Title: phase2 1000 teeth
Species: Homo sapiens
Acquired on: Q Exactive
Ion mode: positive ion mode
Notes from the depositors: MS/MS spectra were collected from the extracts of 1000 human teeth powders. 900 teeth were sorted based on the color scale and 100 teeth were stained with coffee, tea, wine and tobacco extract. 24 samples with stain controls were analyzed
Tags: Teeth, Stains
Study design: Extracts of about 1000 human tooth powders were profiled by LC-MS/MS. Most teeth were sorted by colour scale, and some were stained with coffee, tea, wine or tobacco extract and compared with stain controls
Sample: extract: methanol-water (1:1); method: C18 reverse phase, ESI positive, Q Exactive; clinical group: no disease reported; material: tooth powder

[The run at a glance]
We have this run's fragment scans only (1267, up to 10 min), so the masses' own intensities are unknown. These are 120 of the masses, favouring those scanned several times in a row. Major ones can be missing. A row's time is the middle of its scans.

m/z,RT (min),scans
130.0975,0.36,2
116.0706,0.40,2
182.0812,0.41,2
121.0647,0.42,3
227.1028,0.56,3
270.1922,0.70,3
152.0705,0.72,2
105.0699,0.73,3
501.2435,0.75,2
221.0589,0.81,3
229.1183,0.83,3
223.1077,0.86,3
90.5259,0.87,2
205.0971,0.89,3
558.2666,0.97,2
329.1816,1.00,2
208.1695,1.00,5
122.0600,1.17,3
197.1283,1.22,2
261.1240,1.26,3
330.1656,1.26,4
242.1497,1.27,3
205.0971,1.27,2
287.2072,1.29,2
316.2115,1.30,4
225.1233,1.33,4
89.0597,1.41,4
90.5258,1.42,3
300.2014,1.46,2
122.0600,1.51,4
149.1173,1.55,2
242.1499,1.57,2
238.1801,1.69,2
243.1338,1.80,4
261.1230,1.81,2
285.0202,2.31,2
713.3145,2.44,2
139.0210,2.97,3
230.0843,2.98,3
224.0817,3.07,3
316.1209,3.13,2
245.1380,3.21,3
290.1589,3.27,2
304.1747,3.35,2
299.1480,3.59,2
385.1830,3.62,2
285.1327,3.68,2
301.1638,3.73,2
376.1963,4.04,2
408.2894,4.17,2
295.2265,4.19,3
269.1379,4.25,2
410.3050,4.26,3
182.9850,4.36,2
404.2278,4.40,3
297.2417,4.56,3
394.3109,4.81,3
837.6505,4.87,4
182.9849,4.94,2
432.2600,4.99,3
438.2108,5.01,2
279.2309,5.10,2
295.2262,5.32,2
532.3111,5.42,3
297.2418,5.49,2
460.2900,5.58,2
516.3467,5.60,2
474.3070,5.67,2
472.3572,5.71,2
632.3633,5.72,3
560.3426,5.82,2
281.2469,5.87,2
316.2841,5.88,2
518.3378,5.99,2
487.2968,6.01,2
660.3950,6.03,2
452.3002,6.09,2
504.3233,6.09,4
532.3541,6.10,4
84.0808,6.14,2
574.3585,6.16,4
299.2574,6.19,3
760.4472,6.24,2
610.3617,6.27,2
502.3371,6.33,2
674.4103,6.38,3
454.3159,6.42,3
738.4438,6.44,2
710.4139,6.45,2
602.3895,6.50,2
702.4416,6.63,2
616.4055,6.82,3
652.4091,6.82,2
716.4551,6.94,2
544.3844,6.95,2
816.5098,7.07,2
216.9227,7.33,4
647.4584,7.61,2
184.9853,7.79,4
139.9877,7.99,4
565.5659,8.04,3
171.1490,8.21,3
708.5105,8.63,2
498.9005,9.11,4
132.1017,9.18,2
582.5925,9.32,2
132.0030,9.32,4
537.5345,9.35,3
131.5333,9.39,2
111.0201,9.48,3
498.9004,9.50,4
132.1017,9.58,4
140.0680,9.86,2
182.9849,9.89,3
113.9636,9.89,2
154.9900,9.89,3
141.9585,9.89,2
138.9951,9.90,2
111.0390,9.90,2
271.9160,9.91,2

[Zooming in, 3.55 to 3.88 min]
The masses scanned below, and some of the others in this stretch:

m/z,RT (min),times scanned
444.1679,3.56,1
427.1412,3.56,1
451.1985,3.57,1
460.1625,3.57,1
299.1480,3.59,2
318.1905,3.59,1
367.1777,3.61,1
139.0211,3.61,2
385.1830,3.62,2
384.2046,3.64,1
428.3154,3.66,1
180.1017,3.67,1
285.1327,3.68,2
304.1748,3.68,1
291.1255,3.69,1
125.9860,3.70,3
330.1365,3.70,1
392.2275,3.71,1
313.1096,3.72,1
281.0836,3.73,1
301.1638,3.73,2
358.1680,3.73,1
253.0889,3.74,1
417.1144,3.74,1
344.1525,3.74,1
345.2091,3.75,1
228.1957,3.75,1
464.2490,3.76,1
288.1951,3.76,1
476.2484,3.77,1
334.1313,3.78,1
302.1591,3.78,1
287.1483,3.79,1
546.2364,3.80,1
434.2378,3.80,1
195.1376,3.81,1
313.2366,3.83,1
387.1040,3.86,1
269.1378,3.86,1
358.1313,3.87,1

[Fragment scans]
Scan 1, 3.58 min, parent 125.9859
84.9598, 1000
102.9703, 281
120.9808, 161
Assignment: Reads as calcium adduct ion (CaC3H4NO2+).

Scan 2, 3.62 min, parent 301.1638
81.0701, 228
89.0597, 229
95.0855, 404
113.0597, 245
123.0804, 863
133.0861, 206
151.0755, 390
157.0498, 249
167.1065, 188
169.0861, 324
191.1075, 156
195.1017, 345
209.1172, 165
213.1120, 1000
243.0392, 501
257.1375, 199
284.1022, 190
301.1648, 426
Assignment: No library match. No formula scored well. Fragments with one fitting formula: 133.0861 C6H13O3+, 123.0804 C8H11O+, 113.0597 C6H9O2+, 95.0855 C7H11+, 89.0597 C4H9O2+, 81.0701 C6H9+.

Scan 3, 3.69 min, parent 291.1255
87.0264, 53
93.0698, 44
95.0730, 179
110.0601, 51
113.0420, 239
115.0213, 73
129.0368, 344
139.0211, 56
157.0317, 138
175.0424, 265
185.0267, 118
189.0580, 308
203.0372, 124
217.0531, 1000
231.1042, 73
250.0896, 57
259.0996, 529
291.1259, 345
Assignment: Ion formula probably C13H23O5S+.
Annotated peaks:
- 87.0264: C4H7S+
- 93.0698: C7H9+
- 113.0420: C6H9S+
- 115.0213: C5H7OS+
- 129.0368: C6H9OS+
- 139.0211: C7H7OS+
- 157.0317: C7H9O2S+
- 175.0424: C7H11O3S+
- 189.0580: C8H13O3S+
- 203.0372: C8H11O4S+
- 217.0531: C9H13O4S+
- 231.1042: C11H19O3S+
- 259.0996: C12H19O4S+
- 291.1259: precursor

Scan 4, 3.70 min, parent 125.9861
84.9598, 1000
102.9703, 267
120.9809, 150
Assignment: Reads as calcium adduct ion (CaC3H4NO2+).

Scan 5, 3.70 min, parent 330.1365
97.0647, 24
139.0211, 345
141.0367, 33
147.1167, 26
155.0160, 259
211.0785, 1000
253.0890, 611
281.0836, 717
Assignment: Ion formula probably C15H24NO5S+.
Annotated peaks:
- 139.0211: C7H7OS+
- 155.0160: C7H7O2S+
- 211.0785: C11H15O2S+
- 253.0890: C13H17O3S+
- 281.0836: C14H17O4S+

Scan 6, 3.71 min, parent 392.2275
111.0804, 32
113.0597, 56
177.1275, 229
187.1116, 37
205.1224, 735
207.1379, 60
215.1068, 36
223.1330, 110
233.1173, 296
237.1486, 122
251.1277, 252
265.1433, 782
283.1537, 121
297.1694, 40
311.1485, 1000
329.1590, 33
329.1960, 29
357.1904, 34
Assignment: Ion formula probably C18H34NO8+.
Annotated peaks:
- 113.0597: C6H9O2+
- 177.1275: C12H17O+
- 205.1224: C13H17O2+
- 207.1379: C13H19O2+
- 265.1433: C15H21O4+
- 283.1537: C15H23O5+
- 311.1485: C16H23O6+

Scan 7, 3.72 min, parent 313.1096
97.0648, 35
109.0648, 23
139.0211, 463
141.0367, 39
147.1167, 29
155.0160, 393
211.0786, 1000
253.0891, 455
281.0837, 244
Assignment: Likely formula C15H20O5S ([M+H]+, ion C15H21O5S+).
Ranked candidates for C15H20O5S [M+H]+:
- CCOC(=O)C(C)(C)C(=O)CS(=O)(=O)c1ccc(C)cc1, p=0.07
- 1,4-dioxaspiro[4.5]decan-8-yl 4-methylbenzenesulfonate, Cc1ccc(S(=O)(=O)OC2CCC3(CC2)OCCO3)cc1, p=0.06
- CCOC(=O)C(C)(C)C(=O)CS(=O)(=O)c1ccccc1C, p=0.04
- CCOC(=O)C(C)(C)C(=O)CS(=O)(=O)c1cccc(C)c1, p=0.03
- something else, p=0.80
Annotated peaks:
- 139.0211: C7H7OS+
- 155.0160: C7H7O2S+
- 211.0786: C11H15O2S+
- 253.0891: C13H17O3S+
- 281.0837: C14H17O4S+

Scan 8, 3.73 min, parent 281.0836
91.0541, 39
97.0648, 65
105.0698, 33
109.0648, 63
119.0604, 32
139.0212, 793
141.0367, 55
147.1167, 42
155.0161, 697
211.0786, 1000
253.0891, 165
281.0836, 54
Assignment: Ion formula probably C14H17O4S+.
Annotated peaks:
- 97.0648: C6H9O+
- 109.0648: C7H9O+
- 139.0212: C7H7OS+
- 141.0367: C7H9OS+
- 147.1167: C11H15+
- 155.0161: C7H7O2S+
- 211.0786: C11H15O2S+
- 253.0891: C13H17O3S+
- 281.0836: precursor

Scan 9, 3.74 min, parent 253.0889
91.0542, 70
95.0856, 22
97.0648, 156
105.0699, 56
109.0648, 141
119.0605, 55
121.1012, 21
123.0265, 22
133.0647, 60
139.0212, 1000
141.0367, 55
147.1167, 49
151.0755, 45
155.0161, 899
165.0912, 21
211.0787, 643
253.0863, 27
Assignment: Likely formula C13H16O3S ([M+H]+, ion C13H17O3S+).
Annotated peaks:
- 91.0542: C7H7+
- 97.0648: C6H9O+
- 105.0699: C8H9+
- 109.0648: C7H9O+
- 133.0647: C9H9O+
- 139.0212: C7H7OS+
- 141.0367: C7H9OS+
- 147.1167: C11H15+
- 151.0755: C9H11O2+
- 155.0161: C7H7O2S+
- 211.0787: C11H15O2S+
- 253.0863: precursor

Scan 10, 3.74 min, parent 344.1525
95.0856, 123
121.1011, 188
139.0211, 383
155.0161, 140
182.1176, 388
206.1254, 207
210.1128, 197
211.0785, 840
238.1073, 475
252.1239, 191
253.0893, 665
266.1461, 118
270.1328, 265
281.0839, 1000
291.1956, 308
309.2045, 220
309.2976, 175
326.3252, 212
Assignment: Ion formula probably C16H26NO5S+.
Annotated peaks:
- 95.0856: C7H11+
- 121.1011: C9H13+
- 139.0211: C7H7OS+
- 155.0161: C7H7O2S+
- 182.1176: C10H16NO2+
- 210.1128: C11H16NO3+
- 211.0785: C11H15O2S+
- 238.1073: C12H16NO4+
- 252.1239: C13H18NO4+
- 253.0893: C13H17O3S+
- 270.1328: C13H20NO5+
- 281.0839: C14H17O4S+

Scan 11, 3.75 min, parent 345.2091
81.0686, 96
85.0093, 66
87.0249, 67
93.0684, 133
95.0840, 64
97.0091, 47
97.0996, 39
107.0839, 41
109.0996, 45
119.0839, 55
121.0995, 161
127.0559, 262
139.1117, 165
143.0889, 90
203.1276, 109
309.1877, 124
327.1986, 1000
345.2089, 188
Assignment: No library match. Tentative formulas, best first: C18H33O4S+, score 0.23. Losses from the precursor: H2O to 327.1986, 2 H2O to 309.1877. Fragments with one fitting formula: 139.1117 C9H15O+.

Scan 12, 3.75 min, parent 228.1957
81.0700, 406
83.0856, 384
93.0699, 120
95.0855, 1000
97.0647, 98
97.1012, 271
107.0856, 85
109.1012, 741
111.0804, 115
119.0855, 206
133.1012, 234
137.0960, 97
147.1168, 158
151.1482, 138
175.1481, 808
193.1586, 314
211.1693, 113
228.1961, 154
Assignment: Composition C13H26NO2+; not identified further.
Annotated peaks:
- 81.0700: C6H9+
- 83.0856: C6H11+
- 93.0699: C7H9+
- 95.0855: C7H11+
- 97.0647: C6H9O+
- 97.1012: C7H13+
- 107.0856: C8H11+
- 109.1012: C8H13+
- 111.0804: C7H11O+
- 119.0855: C9H11+
- 133.1012: C10H13+
- 147.1168: C11H15+
- 151.1482: C11H19+
- 175.1481: C13H19+
- 193.1586: C13H21O+
- 211.1693: C13H23O2+
- 228.1961: precursor

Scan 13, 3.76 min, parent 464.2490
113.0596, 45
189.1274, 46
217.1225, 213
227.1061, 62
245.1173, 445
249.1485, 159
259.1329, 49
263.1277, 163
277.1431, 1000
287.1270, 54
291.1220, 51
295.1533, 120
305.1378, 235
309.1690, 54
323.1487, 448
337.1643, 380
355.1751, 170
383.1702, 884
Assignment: Likely formula C21H34O10 ([M+NH4]+, ion C21H38NO10+). A better scan would help confirm this.
Annotated peaks:
- 113.0596: C6H9O2+
- 189.1274: C13H17O+
- 217.1225: C14H17O2+
- 227.1061: C15H15O2+
- 245.1173: C15H17O3+
- 249.1485: C15H21O3+
- 337.1643: C18H25O6+
- 355.1751: C18H27O7+
- 383.1702: C19H27O8+

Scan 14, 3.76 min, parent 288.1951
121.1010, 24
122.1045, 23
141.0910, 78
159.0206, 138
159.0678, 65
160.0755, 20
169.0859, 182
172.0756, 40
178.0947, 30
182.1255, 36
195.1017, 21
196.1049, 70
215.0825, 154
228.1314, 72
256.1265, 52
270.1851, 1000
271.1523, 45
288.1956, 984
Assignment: Composition C18H26NO2+; not identified further. Likely class: Quinolines and derivatives.
Annotated peaks:
- 141.0910: C8H13O2+
- 270.1851: C18H24NO+
- 288.1956: precursor

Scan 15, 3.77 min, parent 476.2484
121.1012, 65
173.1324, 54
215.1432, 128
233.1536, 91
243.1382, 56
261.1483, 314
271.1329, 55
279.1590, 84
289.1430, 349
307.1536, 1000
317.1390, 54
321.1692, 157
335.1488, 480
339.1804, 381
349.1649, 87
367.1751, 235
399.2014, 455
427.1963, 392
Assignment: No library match. No formula scored well. Fragments with one fitting formula: 173.1324 C13H17+, 121.1012 C9H13+.

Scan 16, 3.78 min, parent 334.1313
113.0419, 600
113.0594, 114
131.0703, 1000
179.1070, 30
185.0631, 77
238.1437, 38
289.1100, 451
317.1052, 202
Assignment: Ion formula probably C14H24NO6S+.
Annotated peaks:
- 113.0419: C6H9S+
- 113.0594: C6H9O2+
- 131.0703: C6H11O3+
- 185.0631: C9H13O2S+
- 289.1100: C13H21O5S+
- 317.1052: C14H21O6S+

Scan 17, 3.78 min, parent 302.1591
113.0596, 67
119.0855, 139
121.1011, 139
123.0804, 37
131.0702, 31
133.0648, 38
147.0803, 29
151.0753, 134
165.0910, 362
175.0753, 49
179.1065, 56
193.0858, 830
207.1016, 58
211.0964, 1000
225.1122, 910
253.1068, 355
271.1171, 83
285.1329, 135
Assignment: Likely formula C14H20O6 ([M+NH4]+, ion C14H24NO6+).
Ranked candidates for C14H20O6 [M+NH4]+:
- trimethyl (2S,3S)-bicyclo[2.2.2]octane-1,2,3-tricarboxylate, COC(=O)C1C2CCC(C(=O)OC)(CC2)C1C(=O)OC, p=0.12
- something else, p=0.88
Annotated peaks:
- 113.0596: C6H9O2+
- 119.0855: C9H11+
- 121.1011: C9H13+
- 151.0753: C9H11O2+
- 165.0910: C10H13O2+
- 175.0753: C11H11O2+
- 179.1065: C11H15O2+
- 193.0858: C11H13O3+
- 207.1016: C12H15O3+
- 211.0964: C11H15O4+
- 225.1122: C12H17O4+
- 253.1068: C13H17O5+
- 271.1171: C13H19O6+
- 285.1329: C14H21O6+

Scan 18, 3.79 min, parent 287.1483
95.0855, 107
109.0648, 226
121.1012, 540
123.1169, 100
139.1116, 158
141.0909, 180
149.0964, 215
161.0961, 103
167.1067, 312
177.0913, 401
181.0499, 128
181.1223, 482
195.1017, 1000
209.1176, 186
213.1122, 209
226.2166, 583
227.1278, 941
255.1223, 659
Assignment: Likely formula C14H22O6 ([M+H]+, ion C14H23O6+).
Annotated peaks:
- 95.0855: C7H11+
- 109.0648: C7H9O+
- 121.1012: C9H13+
- 123.1169: C9H15+
- 139.1116: C9H15O+
- 141.0909: C8H13O2+
- 149.0964: C10H13O+
- 161.0961: C11H13O+
- 167.1067: C10H15O2+
- 177.0913: C11H13O2+
- 181.1223: C11H17O2+
- 195.1017: C11H15O3+
- 209.1176: C12H17O3+
- 213.1122: C11H17O4+
- 227.1278: C12H19O4+
- 255.1223: C13H19O5+

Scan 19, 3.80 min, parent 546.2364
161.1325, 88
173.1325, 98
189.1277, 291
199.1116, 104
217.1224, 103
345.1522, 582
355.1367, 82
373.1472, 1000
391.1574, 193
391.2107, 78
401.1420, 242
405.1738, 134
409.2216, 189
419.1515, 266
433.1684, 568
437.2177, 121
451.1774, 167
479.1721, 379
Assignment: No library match. No formula scored well. Fragments with one fitting formula: 173.1325 C13H17+, 161.1325 C12H17+.

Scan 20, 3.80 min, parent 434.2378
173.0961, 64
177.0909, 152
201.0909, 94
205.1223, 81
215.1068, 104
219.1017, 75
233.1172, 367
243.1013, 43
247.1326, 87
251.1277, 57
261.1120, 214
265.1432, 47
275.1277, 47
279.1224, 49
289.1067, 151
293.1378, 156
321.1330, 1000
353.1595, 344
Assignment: Likely formula C20H32O9 ([M+NH4]+, ion C20H36NO9+). A better scan would help confirm this.
Annotated peaks:
- 173.0961: C12H13O+
- 177.0909: C11H13O2+
- 201.0909: C13H13O2+
- 205.1223: C13H17O2+
- 215.1068: C14H15O2+
- 219.1017: C13H15O3+
- 233.1172: C14H17O3+
- 321.1330: C17H21O6+
- 353.1595: C18H25O7+

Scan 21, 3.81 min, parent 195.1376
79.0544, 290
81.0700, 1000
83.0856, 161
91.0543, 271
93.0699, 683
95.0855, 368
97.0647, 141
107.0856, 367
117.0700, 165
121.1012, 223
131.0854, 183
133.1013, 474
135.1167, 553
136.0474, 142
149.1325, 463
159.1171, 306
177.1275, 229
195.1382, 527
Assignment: Composition C12H19O2+; not identified further.
Annotated peaks:
- 79.0544: C6H7+
- 81.0700: C6H9+
- 83.0856: C6H11+
- 91.0543: C7H7+
- 93.0699: C7H9+
- 95.0855: C7H11+
- 97.0647: C6H9O+
- 107.0856: C8H11+
- 117.0700: C9H9+
- 121.1012: C9H13+
- 131.0854: C10H11+
- 133.1013: C10H13+
- 135.1167: C10H15+
- 149.1325: C11H17+
- 159.1171: C12H15+
- 177.1275: C12H17O+
- 195.1382: precursor

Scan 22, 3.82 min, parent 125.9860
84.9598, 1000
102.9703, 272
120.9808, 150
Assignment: Reads as calcium adduct ion (CaC3H4NO2+).

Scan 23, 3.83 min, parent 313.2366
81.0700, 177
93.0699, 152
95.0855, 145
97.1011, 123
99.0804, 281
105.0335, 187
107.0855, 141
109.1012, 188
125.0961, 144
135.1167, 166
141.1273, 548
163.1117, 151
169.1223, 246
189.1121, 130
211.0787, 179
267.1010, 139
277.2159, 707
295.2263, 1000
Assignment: Composition C18H33O4+; not identified further.
Annotated peaks:
- 81.0700: C6H9+
- 93.0699: C7H9+
- 95.0855: C7H11+
- 97.1011: C7H13+
- 99.0804: C6H11O+
- 105.0335: C7H5O+
- 107.0855: C8H11+
- 109.1012: C8H13+
- 125.0961: C8H13O+
- 135.1167: C10H15+
- 141.1273: C9H17O+
- 163.1117: C11H15O+
- 169.1223: C10H17O2+
- 189.1121: C9H17O4+
- 277.2159: C18H29O2+
- 295.2263: C18H31O3+

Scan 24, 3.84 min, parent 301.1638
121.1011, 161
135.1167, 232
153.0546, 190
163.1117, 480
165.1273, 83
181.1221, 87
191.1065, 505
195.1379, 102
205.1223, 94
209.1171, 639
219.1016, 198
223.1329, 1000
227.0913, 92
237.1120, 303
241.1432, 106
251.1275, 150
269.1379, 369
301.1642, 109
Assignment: Likely formula C15H24O6 ([M+H]+, ion C15H25O6+).
Annotated peaks:
- 121.1011: C9H13+
- 135.1167: C10H15+
- 153.0546: C8H9O3+
- 163.1117: C11H15O+
- 165.1273: C11H17O+
- 181.1221: C11H17O2+
- 191.1065: C12H15O2+
- 195.1379: C12H19O2+
- 205.1223: C13H17O2+
- 209.1171: C12H17O3+
- 219.1016: C13H15O3+
- 223.1329: C13H19O3+
- 227.0913: C11H15O5+
- 237.1120: C13H17O4+
- 241.1432: C13H21O4+
- 251.1275: C14H19O4+
- 269.1379: C14H21O5+
- 301.1642: precursor

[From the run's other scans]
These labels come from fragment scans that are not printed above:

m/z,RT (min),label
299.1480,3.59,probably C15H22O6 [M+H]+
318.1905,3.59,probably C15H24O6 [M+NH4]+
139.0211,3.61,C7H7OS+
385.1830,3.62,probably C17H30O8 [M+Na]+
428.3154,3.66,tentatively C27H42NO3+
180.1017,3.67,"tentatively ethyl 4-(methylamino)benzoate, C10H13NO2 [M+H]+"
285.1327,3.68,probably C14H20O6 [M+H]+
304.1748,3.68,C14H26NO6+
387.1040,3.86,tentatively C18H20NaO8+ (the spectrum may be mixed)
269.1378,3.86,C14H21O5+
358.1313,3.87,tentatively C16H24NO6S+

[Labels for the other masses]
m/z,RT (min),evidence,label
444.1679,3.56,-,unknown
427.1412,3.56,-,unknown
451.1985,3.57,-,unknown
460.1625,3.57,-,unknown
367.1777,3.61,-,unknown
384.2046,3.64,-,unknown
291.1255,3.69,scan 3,tentatively C13H23O5S+
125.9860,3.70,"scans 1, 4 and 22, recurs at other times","probably a calcium adduct ion (perhaps background, or a peak's tail)"
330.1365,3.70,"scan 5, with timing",probably [M+NH4]+ of the molecule that gives 313.1096 (C15H20O5S)
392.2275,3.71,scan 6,tentatively C18H34NO8+
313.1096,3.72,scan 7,probably C15H20O5S [M+H]+
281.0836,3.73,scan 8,tentatively C14H17O4S+
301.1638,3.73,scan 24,probably C15H24O6 [M+H]+
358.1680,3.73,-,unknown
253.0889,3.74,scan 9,probably C13H16O3S [M+H]+
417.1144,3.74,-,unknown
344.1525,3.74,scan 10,tentatively C16H26NO5S+
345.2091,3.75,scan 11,unknown
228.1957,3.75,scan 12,C13H26NO2+
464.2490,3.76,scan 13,probably C21H34O10 [M+NH4]+
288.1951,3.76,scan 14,C18H26NO2+
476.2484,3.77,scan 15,unknown
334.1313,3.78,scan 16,tentatively C14H24NO6S+
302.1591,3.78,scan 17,probably C14H20O6 [M+NH4]+
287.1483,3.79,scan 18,probably C14H22O6 [M+H]+
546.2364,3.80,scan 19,unknown
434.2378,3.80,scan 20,probably C20H32O9 [M+NH4]+
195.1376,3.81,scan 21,C12H19O2+
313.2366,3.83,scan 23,C18H33O4+

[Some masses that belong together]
- At 3.72 min, 2 masses probably come from one molecule, C15H20O5S: 313.1096 [M+H]+ and 330.1365 [M+NH4]+.